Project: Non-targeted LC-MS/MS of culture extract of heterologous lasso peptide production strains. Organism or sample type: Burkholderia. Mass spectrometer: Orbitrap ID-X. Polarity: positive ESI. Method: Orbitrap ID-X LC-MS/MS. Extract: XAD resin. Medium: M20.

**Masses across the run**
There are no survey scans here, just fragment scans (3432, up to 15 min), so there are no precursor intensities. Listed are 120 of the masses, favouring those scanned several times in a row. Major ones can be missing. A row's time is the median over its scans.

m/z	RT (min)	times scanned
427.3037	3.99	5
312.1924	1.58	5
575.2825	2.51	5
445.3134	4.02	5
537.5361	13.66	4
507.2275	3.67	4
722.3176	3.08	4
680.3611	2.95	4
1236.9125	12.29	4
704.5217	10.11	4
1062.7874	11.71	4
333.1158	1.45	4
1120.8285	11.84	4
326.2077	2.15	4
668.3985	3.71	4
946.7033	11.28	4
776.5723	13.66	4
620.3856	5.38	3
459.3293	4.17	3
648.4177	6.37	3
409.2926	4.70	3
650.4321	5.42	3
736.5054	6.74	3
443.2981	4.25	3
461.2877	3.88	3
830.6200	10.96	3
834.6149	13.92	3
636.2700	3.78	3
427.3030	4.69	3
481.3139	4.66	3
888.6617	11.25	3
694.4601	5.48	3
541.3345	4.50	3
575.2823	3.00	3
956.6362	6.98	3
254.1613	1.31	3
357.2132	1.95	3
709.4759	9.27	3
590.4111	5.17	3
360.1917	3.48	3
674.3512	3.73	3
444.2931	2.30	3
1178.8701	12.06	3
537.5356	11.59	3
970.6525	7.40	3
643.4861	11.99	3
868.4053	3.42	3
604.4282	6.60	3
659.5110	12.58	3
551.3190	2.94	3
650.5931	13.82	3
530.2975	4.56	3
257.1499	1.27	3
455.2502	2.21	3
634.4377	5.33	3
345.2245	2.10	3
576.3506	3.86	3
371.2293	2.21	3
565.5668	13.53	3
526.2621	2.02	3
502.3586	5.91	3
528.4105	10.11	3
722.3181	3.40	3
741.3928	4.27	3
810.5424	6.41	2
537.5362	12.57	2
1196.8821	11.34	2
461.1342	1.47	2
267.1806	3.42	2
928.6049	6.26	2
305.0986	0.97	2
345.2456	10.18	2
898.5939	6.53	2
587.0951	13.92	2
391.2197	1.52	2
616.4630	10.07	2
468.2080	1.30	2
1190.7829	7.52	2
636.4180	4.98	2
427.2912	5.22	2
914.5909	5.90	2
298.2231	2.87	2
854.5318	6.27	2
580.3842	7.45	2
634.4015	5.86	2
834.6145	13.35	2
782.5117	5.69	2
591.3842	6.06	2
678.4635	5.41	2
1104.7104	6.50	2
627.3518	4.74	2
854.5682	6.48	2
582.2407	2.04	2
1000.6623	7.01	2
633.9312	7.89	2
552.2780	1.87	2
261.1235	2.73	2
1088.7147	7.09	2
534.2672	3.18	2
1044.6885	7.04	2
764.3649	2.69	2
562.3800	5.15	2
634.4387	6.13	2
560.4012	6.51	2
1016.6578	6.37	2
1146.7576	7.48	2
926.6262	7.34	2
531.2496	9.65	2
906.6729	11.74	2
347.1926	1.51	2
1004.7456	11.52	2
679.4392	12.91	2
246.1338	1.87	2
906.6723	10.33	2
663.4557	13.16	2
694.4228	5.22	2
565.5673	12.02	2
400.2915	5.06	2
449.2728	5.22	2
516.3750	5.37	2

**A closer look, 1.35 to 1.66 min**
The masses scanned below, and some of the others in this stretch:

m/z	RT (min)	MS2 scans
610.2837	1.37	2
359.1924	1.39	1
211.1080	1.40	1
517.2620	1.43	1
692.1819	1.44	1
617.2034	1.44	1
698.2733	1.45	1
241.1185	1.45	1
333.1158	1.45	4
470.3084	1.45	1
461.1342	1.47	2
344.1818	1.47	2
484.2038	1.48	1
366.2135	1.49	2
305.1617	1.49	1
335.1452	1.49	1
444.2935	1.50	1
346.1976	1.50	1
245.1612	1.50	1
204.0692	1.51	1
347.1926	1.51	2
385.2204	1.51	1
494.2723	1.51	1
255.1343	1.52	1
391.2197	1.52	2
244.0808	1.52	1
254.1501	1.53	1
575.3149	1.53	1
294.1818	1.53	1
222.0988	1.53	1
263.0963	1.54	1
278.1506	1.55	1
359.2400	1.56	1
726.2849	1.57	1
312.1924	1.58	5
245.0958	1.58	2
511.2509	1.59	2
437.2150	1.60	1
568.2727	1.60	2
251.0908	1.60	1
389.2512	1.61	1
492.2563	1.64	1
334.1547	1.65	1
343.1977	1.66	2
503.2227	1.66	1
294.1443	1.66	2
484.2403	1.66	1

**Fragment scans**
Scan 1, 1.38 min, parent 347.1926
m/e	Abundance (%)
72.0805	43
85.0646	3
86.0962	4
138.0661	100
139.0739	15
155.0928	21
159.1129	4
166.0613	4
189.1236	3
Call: C14H27N4O6+; most likely C14H26N4O6 as [M+H]+. No structure assigned. A better scan would help confirm this. Estimated probability 0.74.
Possible structures for C14H26N4O6 [M+H]+ (probability): 30% Ile-Asn-Thr, CCC(C)C(N)C(=O)NC(CC(N)=O)C(=O)NC(C(=O)O)C(C)O | 5% Leu-Asn-Thr, CC(C)CC(N)C(=O)NC(CC(N)=O)C(=O)NC(C(=O)O)C(C)O | 65% not listed

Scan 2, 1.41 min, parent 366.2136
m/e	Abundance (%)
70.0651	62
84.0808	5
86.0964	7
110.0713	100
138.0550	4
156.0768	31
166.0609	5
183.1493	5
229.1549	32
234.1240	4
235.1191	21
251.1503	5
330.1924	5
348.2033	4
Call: Fragments: 235.1191 C11H15N4O2+, 229.1549 C11H21N2O3+, 156.0768 C6H10N3O2+, 110.0713 C5H8N3+, 86.0964 C5H12N+, 70.0651 C4H8N+. C17H28N5O4+; most likely C17H27N5O4 as [M+H]+. No structure assigned. Estimated probability 0.99.
Possible structures for C17H27N5O4 [M+H]+ (probability): 28% CC(C)CC(NC(=O)C1CCCN1C(=O)C(N)Cc1cnc[nH]1)C(=O)O | 17% CCC(C)C(NC(=O)C1CCCN1C(=O)C(N)Cc1cnc[nH]1)C(=O)O | 55% not listed

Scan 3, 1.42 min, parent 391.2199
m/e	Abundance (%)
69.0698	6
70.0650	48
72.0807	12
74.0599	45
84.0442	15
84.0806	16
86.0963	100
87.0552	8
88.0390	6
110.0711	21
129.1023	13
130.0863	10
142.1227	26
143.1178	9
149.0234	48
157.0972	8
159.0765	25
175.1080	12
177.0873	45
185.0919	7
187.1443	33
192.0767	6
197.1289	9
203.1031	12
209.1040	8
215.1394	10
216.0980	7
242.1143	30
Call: Best ion formula, uncertain: C16H31N4O7+. A better scan would help confirm this. Estimated probability 0.75.

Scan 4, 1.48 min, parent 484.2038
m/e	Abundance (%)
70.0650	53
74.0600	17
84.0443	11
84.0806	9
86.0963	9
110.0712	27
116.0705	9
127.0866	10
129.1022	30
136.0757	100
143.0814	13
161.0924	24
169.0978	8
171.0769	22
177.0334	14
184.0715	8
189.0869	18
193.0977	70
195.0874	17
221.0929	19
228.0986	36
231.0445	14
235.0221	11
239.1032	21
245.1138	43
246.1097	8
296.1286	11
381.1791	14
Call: Low-mass fragments fit 161.0924 C6H13N2O3+, 136.0757 C8H10NO+, 129.1022 C6H13N2O+, 110.0712 C5H8N3+, 70.0650 C4H8N+. Formula: undetermined. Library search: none.

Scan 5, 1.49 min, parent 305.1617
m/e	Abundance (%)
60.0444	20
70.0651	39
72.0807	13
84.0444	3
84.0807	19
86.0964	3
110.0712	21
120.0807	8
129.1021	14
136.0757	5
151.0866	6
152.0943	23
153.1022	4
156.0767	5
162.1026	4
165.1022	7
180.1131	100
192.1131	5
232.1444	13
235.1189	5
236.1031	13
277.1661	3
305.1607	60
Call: Assigned product ions: 180.1131 C9H14N3O+, 129.1021 C6H13N2O+, 110.0712 C5H8N3+, 84.0807 C5H10N+, 70.0651 C4H8N+, 60.0444 C2H6NO+. The ion is C15H21N4O3+. Estimated probability 0.98.

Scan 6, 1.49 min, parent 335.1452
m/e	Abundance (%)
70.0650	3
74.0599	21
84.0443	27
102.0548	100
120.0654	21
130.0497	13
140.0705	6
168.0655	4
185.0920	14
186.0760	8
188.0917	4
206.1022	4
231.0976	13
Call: Assigned ions: 231.0976 C9H15N2O5+, 185.0920 C8H13N2O3+, 120.0654 C4H10NO3+, 102.0548 C4H8NO2+, 84.0443 C4H6NO+, 74.0599 C3H8NO+. C13H23N2O8+; most likely C13H22N2O8 as [M+H]+. No structure assigned. Estimated probability 0.98.

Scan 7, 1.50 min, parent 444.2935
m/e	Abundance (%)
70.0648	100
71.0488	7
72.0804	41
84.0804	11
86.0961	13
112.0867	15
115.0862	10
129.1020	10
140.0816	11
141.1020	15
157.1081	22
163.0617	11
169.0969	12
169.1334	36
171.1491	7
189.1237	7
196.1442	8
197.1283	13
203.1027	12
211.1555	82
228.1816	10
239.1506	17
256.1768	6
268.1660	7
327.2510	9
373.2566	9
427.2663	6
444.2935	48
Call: Assigned ions: 211.1555 C10H19N4O+, 70.0648 C4H8N+. C19H38N7O5+; most likely C19H37N7O5 as [M+H]+. No structure assigned. Estimated probability 0.97.
Possible structures for C19H37N7O5 [M+H]+ (probability): 13% CC(NC(=O)C(NC(=O)C(NC(=O)C(N)CCCNC(=N)N)C(C)C)C(C)C)C(=O)O (in silico) | 87% not listed

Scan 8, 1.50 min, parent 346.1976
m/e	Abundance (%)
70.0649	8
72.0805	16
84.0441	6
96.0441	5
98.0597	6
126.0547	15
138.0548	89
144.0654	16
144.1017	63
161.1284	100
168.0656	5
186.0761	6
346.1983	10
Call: Assigned ions: 161.1284 C7H17N2O2+, 144.1017 C7H14NO2+, 144.0654 C6H10NO3+, 138.0548 C7H8NO2+, 126.0547 C6H8NO2+, 72.0805 C4H10N+. The ion is C15H28N3O6+. Estimated probability 0.99.

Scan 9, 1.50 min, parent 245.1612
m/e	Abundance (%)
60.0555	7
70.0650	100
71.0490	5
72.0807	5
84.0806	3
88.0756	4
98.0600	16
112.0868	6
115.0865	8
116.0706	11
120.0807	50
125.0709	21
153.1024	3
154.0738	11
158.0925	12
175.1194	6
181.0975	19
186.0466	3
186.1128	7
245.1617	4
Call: Tentatively C4:0 N-Acyl Arginine, CCCC(=O)NC(CCCNC(=N)N)C(=O)O or a related isomer (C10H20N4O3, [M+H]+). The candidate was generated in silico. Estimated probability 0.71.

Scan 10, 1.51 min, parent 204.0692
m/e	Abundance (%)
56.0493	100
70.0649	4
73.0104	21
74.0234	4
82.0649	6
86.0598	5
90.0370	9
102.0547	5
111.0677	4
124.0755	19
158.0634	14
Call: The ion is C8H14NO3S+. Estimated probability 0.99.

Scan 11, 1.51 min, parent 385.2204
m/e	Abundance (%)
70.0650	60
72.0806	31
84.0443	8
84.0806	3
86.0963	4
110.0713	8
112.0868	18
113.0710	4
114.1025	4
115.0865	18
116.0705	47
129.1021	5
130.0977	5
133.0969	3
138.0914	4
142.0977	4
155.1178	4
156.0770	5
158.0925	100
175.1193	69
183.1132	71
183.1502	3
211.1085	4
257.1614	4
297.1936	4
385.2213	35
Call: Peaks explained: 183.1132 C9H15N2O2+, 175.1193 C6H15N4O2+, 158.0925 C6H12N3O2+, 116.0705 C5H10NO2+, 72.0806 C4H10N+, 70.0650 C4H8N+. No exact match. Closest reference: Pyroglutamylisoleucylarginine, CCC(C)C(NC(=O)C1CCC(=O)N1)C(=O)NC(CCCN=C(N)N)C(=O)O ([M+H]+ 399.2350), shifted by -14.0157 (-CH2). 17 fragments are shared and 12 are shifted. So [M+H]+ of C16H28N6O5. Reads as one CH2 fewer (demethylated form or lower homolog). The formula is firmer than the structure.

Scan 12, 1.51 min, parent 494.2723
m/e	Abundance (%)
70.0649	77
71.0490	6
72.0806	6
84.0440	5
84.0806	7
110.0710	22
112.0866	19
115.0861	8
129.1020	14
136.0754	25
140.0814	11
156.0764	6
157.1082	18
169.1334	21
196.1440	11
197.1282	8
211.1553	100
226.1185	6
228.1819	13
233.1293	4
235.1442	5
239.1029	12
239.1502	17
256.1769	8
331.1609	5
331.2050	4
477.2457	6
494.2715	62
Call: Peaks explained: 211.1553 C10H19N4O+, 70.0649 C4H8N+. Best ion formula, uncertain: C22H36N7O6+. Estimated probability 0.60.

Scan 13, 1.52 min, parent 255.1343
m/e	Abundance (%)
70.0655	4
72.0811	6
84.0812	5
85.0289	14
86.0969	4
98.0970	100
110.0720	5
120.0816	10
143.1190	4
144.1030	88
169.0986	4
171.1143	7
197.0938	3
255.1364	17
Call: Assigned ions: 98.0970 C6H12N+, 85.0289 C4H5O2+. The ion is C12H19N2O4+. Estimated probability 0.94.

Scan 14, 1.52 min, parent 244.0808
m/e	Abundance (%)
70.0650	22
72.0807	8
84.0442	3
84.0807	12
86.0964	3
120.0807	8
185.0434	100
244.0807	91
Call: C9H11N5NaO2+; most likely C9H11N5O2 as [M+Na]+. No structure assigned. Another ion of the same compound would help confirm this. Estimated probability 0.93.

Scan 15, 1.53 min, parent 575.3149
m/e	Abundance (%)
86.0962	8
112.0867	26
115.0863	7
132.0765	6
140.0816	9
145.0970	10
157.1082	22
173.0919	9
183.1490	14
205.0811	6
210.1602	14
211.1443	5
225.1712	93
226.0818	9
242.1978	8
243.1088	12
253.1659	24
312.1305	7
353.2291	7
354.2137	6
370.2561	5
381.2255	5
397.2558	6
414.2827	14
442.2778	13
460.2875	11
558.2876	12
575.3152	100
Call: Neutral losses: NH3 to 558.2876. Best ion formula, uncertain: C23H43N8O9+. Estimated probability 0.72.

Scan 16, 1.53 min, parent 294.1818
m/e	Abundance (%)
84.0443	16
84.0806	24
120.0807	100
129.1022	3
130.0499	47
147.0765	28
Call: Assigned ions: 130.0499 C5H8NO3+, 120.0807 C8H10N+. C15H24N3O3+; most likely C15H23N3O3 as [M+H]+. No structure assigned. Estimated probability 0.93.
Possible structures for C15H23N3O3 [M+H]+ (probability): 39% phenylalanyllysine, NCCCCC(NC(=O)C(N)Cc1ccccc1)C(=O)O | 25% Lysylphenylalanine, NCCCCC(N)C(=O)NC(Cc1ccccc1)C(=O)O | 3% NC(CCCCNC(=O)C(N)Cc1ccccc1)C(=O)O | 33% not listed

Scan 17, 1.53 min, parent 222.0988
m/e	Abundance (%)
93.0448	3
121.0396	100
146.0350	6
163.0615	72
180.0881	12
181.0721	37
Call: Appears at about the same time as scan 14, and together they fit one molecule, C9H11N5O2, as [M+Na]+ there and [M+H]+ here. So this ion is probably C9H12N5O2+.

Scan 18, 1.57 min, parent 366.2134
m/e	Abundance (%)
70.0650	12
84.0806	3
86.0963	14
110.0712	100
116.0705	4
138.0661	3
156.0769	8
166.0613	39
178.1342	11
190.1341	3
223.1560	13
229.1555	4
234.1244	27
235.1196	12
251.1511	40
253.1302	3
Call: Assigned product ions: 251.1511 C12H19N4O2+, 110.0712 C5H8N3+. Tentatively CCC(C)C(N)C(=O)NC(Cc1cnc[nH]1)C(=O)N1CCCC1C(=O)O or a related isomer (C17H27N5O4, [M+H]+). Estimated probability 0.52.
Possible structures for C17H27N5O4 [M+H]+ (probability): 22% CCC(C)C(N)C(=O)NC(Cc1cnc[nH]1)C(=O)N1CCCC1C(=O)O | 4% CC(C)CC(N)C(=O)NC(Cc1cnc[nH]1)C(=O)N1CCCC1C(=O)O | 74% not listed

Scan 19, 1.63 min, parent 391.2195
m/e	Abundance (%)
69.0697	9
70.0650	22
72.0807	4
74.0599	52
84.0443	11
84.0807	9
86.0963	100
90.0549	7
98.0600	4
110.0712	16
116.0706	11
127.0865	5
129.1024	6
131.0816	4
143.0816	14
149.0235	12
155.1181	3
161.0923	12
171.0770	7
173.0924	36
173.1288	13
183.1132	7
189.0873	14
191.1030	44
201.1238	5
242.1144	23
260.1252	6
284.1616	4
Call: Assigned ions: 86.0963 C5H12N+, 74.0599 C3H8NO+. Best ion formula, uncertain: C16H31N4O7+. Estimated probability 0.65.

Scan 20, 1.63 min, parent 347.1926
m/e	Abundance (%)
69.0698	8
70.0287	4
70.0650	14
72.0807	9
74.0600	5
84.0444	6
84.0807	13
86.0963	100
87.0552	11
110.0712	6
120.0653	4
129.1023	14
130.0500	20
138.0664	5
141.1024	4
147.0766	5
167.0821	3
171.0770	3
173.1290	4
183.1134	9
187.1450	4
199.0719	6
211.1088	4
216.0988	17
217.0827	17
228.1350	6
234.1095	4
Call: Assigned ions: 217.0827 C8H13N2O5+, 130.0500 C5H8NO3+, 86.0963 C5H12N+, 70.0650 C4H8N+. Tentatively Ile-Asn-Thr, CCC(C)C(N)C(=O)NC(CC(N)=O)C(=O)NC(C(=O)O)C(C)O or a related isomer (C14H26N4O6, [M+H]+). Estimated probability 0.52.
Possible structures for C14H26N4O6 [M+H]+ (probability): 42% Ile-Asn-Thr, CCC(C)C(N)C(=O)NC(CC(N)=O)C(=O)NC(C(=O)O)C(C)O | 7% Leu-Asn-Thr, CC(C)CC(N)C(=O)NC(CC(N)=O)C(=O)NC(C(=O)O)C(C)O | 51% not listed

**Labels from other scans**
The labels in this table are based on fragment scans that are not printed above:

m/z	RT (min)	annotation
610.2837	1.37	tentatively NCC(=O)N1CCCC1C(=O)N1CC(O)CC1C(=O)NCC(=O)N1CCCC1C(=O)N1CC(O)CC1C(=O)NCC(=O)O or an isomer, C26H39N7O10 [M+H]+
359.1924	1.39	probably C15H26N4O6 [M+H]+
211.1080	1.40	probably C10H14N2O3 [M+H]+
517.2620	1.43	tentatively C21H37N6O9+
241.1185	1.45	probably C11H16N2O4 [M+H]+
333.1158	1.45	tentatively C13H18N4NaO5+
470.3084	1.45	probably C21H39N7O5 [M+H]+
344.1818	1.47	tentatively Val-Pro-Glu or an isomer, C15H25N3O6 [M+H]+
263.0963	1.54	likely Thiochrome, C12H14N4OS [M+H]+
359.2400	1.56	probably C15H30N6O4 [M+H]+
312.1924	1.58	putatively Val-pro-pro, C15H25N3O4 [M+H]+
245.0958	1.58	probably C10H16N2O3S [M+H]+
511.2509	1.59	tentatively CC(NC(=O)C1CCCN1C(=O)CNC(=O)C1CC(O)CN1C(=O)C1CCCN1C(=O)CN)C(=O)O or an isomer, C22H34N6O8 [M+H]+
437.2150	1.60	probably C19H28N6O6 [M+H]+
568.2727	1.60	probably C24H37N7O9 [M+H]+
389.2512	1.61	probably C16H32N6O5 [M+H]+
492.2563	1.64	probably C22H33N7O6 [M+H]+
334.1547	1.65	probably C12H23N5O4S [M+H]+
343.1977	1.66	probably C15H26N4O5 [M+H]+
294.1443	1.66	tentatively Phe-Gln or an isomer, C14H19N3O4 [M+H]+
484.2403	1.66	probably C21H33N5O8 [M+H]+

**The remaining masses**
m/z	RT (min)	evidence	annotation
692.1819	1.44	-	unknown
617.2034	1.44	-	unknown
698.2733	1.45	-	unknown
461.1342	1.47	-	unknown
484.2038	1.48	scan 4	unknown
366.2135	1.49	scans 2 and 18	tentatively CCC(C)C(N)C(=O)NC(Cc1cnc[nH]1)C(=O)N1CCCC1C(=O)O or an isomer, C17H27N5O4 [M+H]+
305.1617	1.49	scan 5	C15H21N4O3+
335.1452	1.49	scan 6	probably C13H22N2O8 [M+H]+
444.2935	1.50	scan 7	probably C19H37N7O5 [M+H]+
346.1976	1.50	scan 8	C15H28N3O6+
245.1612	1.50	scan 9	tentatively C4:0 N-Acyl Arginine or an isomer, C10H20N4O3 [M+H]+
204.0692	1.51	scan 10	C8H14NO3S+
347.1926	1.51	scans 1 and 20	tentatively Ile-Asn-Thr or an isomer, C14H26N4O6 [M+H]+
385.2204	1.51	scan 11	probably C16H28N6O5 [M+H]+
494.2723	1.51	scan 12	tentatively C22H36N7O6+
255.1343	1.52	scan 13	C12H19N2O4+
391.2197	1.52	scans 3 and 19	tentatively C16H31N4O7+
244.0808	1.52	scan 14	probably C9H11N5O2 [M+Na]+
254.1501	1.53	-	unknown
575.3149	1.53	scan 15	tentatively C23H43N8O9+
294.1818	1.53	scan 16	probably C15H23N3O3 [M+H]+
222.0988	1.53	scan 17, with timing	probably [M+H]+ of the molecule that gives 244.0808 (C9H11N5O2)
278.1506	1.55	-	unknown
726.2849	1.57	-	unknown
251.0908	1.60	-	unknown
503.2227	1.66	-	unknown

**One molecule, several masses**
- At 1.52 min, 2 masses probably come from one molecule, C9H11N5O2: 244.0808 [M+Na]+ and 222.0988 [M+H]+.